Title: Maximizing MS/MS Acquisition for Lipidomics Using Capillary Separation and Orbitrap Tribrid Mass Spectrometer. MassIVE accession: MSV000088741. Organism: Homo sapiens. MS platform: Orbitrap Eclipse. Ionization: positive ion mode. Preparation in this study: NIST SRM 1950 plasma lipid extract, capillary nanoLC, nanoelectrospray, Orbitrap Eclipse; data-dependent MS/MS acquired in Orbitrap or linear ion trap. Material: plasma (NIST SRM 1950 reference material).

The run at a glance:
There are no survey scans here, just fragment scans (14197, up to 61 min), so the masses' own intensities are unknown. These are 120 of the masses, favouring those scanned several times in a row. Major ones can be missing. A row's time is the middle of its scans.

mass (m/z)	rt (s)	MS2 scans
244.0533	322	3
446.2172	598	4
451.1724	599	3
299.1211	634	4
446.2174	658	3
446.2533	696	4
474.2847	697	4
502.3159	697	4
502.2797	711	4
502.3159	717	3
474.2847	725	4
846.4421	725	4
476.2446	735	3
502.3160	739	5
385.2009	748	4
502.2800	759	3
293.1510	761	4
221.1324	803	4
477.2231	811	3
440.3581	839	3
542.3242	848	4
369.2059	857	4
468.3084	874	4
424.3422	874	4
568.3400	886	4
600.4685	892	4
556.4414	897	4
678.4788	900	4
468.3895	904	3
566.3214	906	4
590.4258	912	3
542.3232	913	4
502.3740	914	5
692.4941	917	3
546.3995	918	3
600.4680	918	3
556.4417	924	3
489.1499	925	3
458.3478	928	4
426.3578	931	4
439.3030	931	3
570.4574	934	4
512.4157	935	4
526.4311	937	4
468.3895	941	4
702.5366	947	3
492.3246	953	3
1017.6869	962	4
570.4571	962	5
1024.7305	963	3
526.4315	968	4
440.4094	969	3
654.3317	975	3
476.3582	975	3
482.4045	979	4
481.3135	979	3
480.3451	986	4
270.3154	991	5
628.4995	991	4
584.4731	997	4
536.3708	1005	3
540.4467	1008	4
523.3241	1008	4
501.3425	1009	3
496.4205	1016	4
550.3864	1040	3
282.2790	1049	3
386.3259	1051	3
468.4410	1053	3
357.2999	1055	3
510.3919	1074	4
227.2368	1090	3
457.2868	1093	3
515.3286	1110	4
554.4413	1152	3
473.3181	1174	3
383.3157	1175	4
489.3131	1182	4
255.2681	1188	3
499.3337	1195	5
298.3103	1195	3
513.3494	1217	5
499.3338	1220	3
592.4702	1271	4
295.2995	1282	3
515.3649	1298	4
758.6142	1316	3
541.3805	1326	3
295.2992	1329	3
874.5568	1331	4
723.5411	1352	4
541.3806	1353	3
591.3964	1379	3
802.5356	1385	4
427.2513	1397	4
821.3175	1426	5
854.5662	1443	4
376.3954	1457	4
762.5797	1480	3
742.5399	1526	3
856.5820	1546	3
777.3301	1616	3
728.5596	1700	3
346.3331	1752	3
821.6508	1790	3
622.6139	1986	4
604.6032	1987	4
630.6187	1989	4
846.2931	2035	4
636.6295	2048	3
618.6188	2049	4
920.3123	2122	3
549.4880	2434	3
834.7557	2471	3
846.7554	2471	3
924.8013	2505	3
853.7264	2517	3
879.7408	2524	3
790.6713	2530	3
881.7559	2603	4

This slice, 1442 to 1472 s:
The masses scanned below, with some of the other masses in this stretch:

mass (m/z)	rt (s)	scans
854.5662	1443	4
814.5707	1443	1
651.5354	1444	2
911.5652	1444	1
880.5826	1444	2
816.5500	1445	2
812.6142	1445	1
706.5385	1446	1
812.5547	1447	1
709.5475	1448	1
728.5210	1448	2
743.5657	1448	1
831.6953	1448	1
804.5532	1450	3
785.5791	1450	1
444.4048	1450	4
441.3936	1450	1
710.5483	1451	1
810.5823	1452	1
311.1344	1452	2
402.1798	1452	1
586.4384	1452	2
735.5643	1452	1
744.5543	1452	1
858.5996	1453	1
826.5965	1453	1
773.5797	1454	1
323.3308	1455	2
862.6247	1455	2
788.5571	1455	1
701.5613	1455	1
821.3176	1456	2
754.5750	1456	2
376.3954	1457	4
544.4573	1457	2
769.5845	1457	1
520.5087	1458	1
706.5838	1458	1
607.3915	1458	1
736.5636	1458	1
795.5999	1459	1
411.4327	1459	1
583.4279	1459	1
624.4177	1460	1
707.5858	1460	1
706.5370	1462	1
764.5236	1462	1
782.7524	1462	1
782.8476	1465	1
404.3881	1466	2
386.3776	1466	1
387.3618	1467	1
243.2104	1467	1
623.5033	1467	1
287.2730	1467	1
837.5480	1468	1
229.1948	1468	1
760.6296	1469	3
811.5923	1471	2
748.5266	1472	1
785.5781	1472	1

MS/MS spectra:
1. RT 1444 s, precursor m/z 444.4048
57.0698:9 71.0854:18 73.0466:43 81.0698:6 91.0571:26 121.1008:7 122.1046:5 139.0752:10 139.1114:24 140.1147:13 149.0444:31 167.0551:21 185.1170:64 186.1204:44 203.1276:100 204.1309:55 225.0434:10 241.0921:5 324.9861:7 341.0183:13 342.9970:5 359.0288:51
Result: C26H54NO4+; most likely C26H50O4 as [M+NH4]+. No structure assigned. Some main peaks are unassigned, so the spectrum may be mixed.

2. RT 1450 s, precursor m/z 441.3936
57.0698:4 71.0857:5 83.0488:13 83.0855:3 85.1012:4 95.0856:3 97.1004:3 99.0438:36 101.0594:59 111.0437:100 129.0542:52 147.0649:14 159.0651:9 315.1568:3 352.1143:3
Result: C27H53O4+ fits the precursor's mass; [M+H]+ of C27H52O4. Structure not assigned.
Peaks:
71.0857 C5H11+
83.0488 C5H7O+
99.0438 C5H7O2+
101.0594 C5H9O2+
111.0437 C6H7O2+
129.0542 C6H9O3+
147.0649 C6H11O4+
159.0651 C7H11O4+

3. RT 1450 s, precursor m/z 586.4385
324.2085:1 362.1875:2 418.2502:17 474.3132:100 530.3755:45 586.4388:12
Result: Losses from the precursor: C4H8 to 530.3755. Candidate ion formulas, none certain: C36H61NO3P+, score 0.14.

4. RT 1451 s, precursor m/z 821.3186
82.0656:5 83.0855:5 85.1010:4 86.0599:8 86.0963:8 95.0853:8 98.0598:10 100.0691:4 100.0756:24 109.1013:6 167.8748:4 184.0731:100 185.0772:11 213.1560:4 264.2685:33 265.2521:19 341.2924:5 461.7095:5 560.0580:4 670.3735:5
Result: Low-mass fragments fit 109.1013 C8H13+, 100.0756 C5H10NO+, 98.0598 C5H8NO+, 95.0853 C7H11+, 86.0963 C5H12N+, 86.0599 C4H8NO+.

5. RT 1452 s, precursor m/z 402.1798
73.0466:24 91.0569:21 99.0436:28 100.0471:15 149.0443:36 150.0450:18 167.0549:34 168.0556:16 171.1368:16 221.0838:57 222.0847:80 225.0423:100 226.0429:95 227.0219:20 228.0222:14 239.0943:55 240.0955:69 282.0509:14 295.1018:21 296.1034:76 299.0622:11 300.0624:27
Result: Low-mass fragments fit 149.0443 C5H9O5+, 99.0436 C5H7O2+.

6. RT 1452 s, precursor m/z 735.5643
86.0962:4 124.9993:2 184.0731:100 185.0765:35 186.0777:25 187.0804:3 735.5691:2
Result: Candidate ion formulas, none certain: C39H80N2O8P+, score 0.77. If right, neutral C39H79N2O8P, [M+H]+. Assuming C39H80N2O8P+: fragment formulas: 184.0731 C5H15NO4P+, 86.0962 C5H12N+.

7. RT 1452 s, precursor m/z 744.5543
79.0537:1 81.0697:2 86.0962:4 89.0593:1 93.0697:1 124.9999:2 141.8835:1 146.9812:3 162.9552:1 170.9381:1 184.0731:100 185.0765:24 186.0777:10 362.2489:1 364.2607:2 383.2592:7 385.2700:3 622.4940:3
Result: C41H79NO8P+; most likely C41H78NO8P as [M+H]+. No structure assigned. Estimated probability 0.97.
Peaks:
86.0962 C5H12N+
184.0731 C5H15NO4P+

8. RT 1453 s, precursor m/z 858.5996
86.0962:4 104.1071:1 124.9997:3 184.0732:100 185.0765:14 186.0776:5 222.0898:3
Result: PC 42:8, C50H84NO8P, [M+H]+; phosphatidylcholine by its class-specific fragments.
Peaks:
86.0962 C5H12N+
184.0732 C5H15NO4P+

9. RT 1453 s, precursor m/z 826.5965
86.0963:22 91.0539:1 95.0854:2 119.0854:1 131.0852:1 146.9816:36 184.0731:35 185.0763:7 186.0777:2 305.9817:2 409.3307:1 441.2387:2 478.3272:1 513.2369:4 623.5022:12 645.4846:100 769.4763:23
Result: Tentative composition C46H85NO9P+. The call may need more than this one scan. Estimated probability 0.50.
Peaks:
86.0963 C5H12N+
184.0731 C5H15NO4P+
623.5022 C37H70NO4P+•

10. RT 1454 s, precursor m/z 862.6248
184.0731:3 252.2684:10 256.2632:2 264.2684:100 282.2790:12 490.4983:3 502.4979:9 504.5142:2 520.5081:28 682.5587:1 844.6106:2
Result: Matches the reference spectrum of Hex2Cer 18:1;O2/16:0: C46H87NO13, ion [M+H]+.
Peaks:
252.2684 C17H34N+
256.2632 C16H34NO+
264.2684 C18H34N+
282.2790 C18H36NO+
490.4983 C33H64NO+
502.4979 C34H64NO+
504.5142 C34H66NO+
520.5081 C34H66NO2+
682.5587 C40H76NO7+ (C6H12O6 lost)

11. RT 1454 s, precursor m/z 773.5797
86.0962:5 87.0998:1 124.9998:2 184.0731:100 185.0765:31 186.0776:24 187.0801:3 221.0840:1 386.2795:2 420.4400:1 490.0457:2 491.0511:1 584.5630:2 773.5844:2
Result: Probably PC 34:3, C42H78NO8P, as [M+NH4]+. Another ion of the same compound would help confirm this. Estimated probability 0.88.
Peaks:
86.0962 C5H12N+
184.0731 C5H15NO4P+
773.5844 C42H82N2O8P+ (precursor)

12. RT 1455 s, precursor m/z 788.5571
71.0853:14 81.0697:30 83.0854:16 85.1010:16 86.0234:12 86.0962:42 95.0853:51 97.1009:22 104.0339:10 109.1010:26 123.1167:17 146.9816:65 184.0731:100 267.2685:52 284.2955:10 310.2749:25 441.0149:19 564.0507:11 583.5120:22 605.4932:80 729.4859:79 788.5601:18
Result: Tentative composition C44H80NNaO7P+. Estimated probability 0.89. Likely class: Glycerophospholipids.
Peaks:
71.0853 C5H11+
81.0697 C6H9+
83.0854 C6H11+
85.1010 C6H13+
86.0234 C3H4NO2+
86.0962 C5H12N+
95.0853 C7H11+
97.1009 C7H13+
104.0339 C3H6NO3+
109.1010 C8H13+
123.1167 C9H15+
146.9816 C2H5NaO4P+
267.2685 C18H35O+
605.4932 C41H65O3+
788.5601 C44H80NNaO7P+ (precursor)

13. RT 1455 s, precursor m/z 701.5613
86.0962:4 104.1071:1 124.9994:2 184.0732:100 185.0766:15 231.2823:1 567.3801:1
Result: Fragments are those of a sphingomyelin. Mass fits SM 34:2;O2, C39H77N2O6P, as [M+H]+.
Peaks:
184.0732 C5H15NO4P+

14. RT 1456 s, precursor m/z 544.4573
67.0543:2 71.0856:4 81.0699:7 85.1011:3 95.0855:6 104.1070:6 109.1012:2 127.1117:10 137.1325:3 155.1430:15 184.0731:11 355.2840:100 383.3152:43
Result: Composition C31H62NO6+; not identified further. Estimated probability 1.00. Likely class: Glycerolipids.
Peaks:
81.0699 C6H9+
95.0855 C7H11+
127.1117 C8H15O+
155.1430 C10H19O+
355.2840 C21H39O4+ (C10H23NO2 lost)
383.3152 C23H43O4+ (C8H19NO2 lost)

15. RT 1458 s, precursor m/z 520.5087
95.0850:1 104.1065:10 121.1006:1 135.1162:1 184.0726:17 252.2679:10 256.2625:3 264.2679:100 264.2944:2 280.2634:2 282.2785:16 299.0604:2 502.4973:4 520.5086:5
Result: Composition C34H66NO2+; not identified further. Estimated probability 1.00.
Peaks:
104.1065 C5H14NO+
252.2679 C17H34N+
264.2679 C18H34N+
282.2785 C18H36NO+
520.5086 C34H66NO2+ (precursor)

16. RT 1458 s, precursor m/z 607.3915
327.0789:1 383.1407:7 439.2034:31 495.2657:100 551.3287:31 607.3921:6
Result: C38H56O4P+; most likely C38H55O4P as [M+H]+. No structure assigned. Estimated probability 0.88.
Peaks:
383.1407 C22H24O4P+
439.2034 C26H32O4P+ (C12H24 lost)
495.2657 C30H40O4P+ (C8H16 lost)
551.3287 C34H48O4P+ (C4H8 lost)
607.3921 C38H56O4P+ (precursor)
Ranked candidates for C38H55O4P [M+H]+:
0.16 CC(C)(C)c1ccc(OP(=O)(Oc2ccc(C(C)(C)C)cc2C(C)(C)C)Oc2ccc(C(C)(C)C)cc2C(C)(C)C)cc1 (in silico)
0.04 (2-tert-butylphenyl) bis(2,4-ditert-butylphenyl) phosphate, CC(C)(C)c1ccc(OP(=O)(Oc2ccccc2C(C)(C)C)Oc2ccc(C(C)(C)C)cc2C(C)(C)C)c(C(C)(C)C)c1
0.80 none of these

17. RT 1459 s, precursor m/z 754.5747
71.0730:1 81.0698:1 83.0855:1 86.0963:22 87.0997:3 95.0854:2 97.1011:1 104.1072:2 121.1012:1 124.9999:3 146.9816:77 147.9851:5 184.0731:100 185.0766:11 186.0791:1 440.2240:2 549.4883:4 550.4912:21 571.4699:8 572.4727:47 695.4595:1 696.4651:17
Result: Tentative composition C43H81NO7P+.

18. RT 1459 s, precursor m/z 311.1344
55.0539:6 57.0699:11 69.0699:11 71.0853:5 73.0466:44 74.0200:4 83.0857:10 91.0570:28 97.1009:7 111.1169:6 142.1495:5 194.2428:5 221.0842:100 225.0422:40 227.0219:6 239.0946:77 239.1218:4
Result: Likely siloxane background ion. Estimated probability 0.95.

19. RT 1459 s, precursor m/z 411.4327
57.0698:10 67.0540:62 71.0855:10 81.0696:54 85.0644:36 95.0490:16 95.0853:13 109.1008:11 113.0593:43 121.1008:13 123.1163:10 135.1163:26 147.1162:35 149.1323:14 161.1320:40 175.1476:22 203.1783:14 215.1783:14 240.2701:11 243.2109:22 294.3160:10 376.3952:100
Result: Losses from the precursor: H2O + NH3 to 376.3952. Low-mass fragments fit 161.1320 C12H17+, 149.1323 C11H17+, 147.1162 C11H15+, 135.1163 C10H15+, 123.1163 C9H15+, 121.1008 C9H13+, 113.0593 C6H9O2+, 109.1008 C8H13+, 95.0853 C7H11+, 95.0490 C6H7O+, 85.0644 C5H9O+, 81.0696 C6H9+, 71.0855 C5H11+, 67.0540 C5H7+, 57.0698 C4H9+.

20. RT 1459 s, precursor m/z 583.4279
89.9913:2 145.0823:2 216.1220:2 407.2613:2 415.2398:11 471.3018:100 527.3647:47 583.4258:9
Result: C37H60O3P+; most likely C37H59O3P as [M+H]+. No structure assigned. Estimated probability 0.83. Likely class: Benzene and substituted derivatives.
Peaks:
415.2398 C25H36O3P+ (C12H24 lost)
471.3018 C29H44O3P+ (C8H16 lost)
527.3647 C33H52O3P+ (C4H8 lost)
583.4258 C37H60O3P+ (precursor)
Ranked candidates for C37H59O3P [M+H]+:
0.10 CCCCC(CC)COP1Oc2c(cc(C(C)(C)C)cc2C(C)(C)C)Cc2cc(C(C)(C)C)cc(C(C)(C)C)c2O1
0.10 CCCCCCCCOP1Oc2c(cc(C(C)(C)C)cc2C(C)(C)C)Cc2cc(C(C)(C)C)cc(C(C)(C)C)c2O1
0.03 CCCCCCCCOc1c(C(C)(C)C)cc(C(C)(C)C)c2c1Cc1cc(C(C)(C)C)cc(C(C)(C)C)c1OPO2
0.77 none of these

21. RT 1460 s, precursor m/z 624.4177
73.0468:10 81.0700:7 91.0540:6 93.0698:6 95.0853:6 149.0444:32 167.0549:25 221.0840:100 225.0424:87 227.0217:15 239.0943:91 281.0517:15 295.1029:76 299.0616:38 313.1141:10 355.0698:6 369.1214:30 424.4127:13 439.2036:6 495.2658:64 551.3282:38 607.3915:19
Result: Low-mass fragments fit 149.0444 C5H9O5+, 95.0853 C7H11+, 93.0698 C7H9+, 91.0540 C7H7+, 81.0700 C6H9+.

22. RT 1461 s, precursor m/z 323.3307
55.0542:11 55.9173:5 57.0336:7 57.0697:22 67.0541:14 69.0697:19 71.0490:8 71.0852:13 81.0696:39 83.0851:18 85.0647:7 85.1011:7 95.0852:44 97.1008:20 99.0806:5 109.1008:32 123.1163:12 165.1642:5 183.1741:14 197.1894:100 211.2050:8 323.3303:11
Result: Composition C22H43O+; not identified further. Estimated probability 0.99.
Peaks:
55.0542 C4H7+
57.0336 C3H5O+
57.0697 C4H9+
67.0541 C5H7+
69.0697 C5H9+
71.0490 C4H7O+
71.0852 C5H11+
81.0696 C6H9+
83.0851 C6H11+
85.0647 C5H9O+
85.1011 C6H13+
95.0852 C7H11+
97.1008 C7H13+
99.0806 C6H11O+
109.1008 C8H13+
123.1163 C9H15+
165.1642 C12H21+ (C10H22O lost)
183.1741 C12H23O+ (C10H20 lost)
197.1894 C13H25O+ (C9H18 lost)
211.2050 C14H27O+ (C8H16 lost)
323.3303 C22H43O+ (precursor)

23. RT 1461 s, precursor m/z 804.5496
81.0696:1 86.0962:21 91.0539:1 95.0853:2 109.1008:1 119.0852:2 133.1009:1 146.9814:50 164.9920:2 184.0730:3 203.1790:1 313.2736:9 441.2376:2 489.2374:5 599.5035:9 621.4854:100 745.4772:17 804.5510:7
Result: C44H80NNaO8P+; most likely C44H80NO8P as [M+Na]+. No structure assigned. Estimated probability 0.94.
Peaks:
86.0962 C5H12N+
146.9814 C2H5NaO4P+
313.2736 C19H37O3+
489.2374 C25H39NaO6P+
599.5035 C39H67O4+
745.4772 C41H71NaO8P+ (C3H9N lost)
804.5510 C44H80NNaO8P+ (precursor)

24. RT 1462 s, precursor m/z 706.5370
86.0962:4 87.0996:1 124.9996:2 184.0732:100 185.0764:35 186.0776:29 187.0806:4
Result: Fragments are those of a phosphatidylcholine. Mass fits PC 30:0, C38H76NO8P, as [M+H]+.
Peaks:
184.0732 C5H15NO4P+

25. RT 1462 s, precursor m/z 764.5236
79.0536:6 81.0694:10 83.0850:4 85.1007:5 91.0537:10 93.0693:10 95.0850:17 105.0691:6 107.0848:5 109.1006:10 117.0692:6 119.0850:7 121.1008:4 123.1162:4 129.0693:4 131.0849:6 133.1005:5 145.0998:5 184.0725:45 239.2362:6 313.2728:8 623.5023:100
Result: Composition C43H75NO8P+; not identified further. Estimated probability 1.00.
Peaks:
79.0536 C6H7+
81.0694 C6H9+
83.0850 C6H11+
85.1007 C6H13+
91.0537 C7H7+
93.0693 C7H9+
95.0850 C7H11+
105.0691 C8H9+
107.0848 C8H11+
109.1006 C8H13+
117.0692 C9H9+
119.0850 C9H11+
121.1008 C9H13+
123.1162 C9H15+
131.0849 C10H11+
133.1005 C10H13+
145.0998 C11H13+
184.0725 C5H15NO4P+
239.2362 C16H31O+
313.2728 C19H37O3+
623.5023 C41H67O4+ (C2H8NO4P lost)

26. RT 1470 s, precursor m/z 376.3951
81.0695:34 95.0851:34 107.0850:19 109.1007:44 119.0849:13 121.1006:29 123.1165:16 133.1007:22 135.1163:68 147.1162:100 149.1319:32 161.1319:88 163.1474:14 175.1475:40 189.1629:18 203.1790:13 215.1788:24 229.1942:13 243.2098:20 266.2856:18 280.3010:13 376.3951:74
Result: Low-mass fragments fit 163.1474 C12H19+, 161.1319 C12H17+, 149.1319 C11H17+, 147.1162 C11H15+, 135.1163 C10H15+, 133.1007 C10H13+, 123.1165 C9H15+, 121.1006 C9H13+, 119.0849 C9H11+, 109.1007 C8H13+, 107.0850 C8H11+, 95.0851 C7H11+, 81.0695 C6H9+. Candidate ion formulas, none certain: C26H50N+, score 0.40.

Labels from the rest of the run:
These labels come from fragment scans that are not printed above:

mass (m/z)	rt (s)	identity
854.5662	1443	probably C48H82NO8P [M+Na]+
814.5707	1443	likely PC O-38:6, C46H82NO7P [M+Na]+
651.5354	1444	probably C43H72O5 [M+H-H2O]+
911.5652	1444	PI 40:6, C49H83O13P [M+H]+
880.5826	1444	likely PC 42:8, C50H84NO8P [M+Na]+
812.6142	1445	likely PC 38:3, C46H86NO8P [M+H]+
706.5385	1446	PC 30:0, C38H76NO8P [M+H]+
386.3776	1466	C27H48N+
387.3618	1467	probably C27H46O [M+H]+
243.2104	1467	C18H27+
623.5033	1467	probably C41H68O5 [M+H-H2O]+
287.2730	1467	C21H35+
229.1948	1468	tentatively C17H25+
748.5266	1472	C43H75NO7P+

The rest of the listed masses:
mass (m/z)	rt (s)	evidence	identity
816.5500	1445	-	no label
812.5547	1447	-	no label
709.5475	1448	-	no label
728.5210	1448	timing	probably [M+Na]+ of the molecule that gives 706.5385 (PC 30:0)
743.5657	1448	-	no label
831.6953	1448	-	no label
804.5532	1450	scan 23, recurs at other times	probably C44H80NO8P [M+Na]+ (perhaps background, or a peak's tail)
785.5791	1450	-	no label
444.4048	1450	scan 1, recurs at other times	probably C26H50O4 [M+NH4]+ (the spectrum may be mixed) (perhaps background, or a peak's tail)
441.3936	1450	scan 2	probably C27H52O4 [M+H]+
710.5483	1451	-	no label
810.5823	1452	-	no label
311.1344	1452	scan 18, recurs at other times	probably a siloxane background ion (perhaps background, or a peak's tail)
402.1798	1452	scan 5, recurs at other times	no label (perhaps background, or a peak's tail)
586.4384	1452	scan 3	no label
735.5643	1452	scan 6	no label
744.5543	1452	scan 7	probably C41H78NO8P [M+H]+
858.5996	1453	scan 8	PC 42:8, C50H84NO8P [M+H]+
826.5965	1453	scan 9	tentatively C46H85NO9P+
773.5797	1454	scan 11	likely PC 34:3, C42H78NO8P [M+NH4]+
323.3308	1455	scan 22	C22H43O+
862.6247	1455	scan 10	putatively Hex2Cer 18:1;O2/16:0, C46H87NO13 [M+H]+
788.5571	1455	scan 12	tentatively C44H80NNaO7P+
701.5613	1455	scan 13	SM 34:2;O2, C39H77N2O6P [M+H]+
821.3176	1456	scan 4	no label
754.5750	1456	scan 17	tentatively C43H81NO7P+
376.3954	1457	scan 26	no label
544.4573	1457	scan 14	C31H62NO6+
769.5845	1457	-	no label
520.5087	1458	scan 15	C34H66NO2+
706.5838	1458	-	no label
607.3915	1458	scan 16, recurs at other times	probably C38H55O4P [M+H]+ (perhaps background, or a peak's tail)
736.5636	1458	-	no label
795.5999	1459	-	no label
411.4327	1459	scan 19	no label
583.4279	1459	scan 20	probably C37H59O3P [M+H]+
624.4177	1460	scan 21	no label
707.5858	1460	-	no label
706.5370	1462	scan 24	PC 30:0, C38H76NO8P [M+H]+
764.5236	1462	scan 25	C43H75NO8P+
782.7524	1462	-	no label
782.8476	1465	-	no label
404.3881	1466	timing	probably [M+NH4]+ of the molecule that gives 387.3618 (C27H46O)
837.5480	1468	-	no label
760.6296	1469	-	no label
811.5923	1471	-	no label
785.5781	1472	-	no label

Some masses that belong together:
- At 1446 s, 2 masses probably come from one molecule, PC 30:0 (C38H76NO8P): 706.5385 [M+H]+ and 728.5210 [M+Na]+.
- At 1467 s, 2 masses probably come from one molecule, C27H46O: 387.3618 [M+H]+ and 404.3881 [M+NH4]+.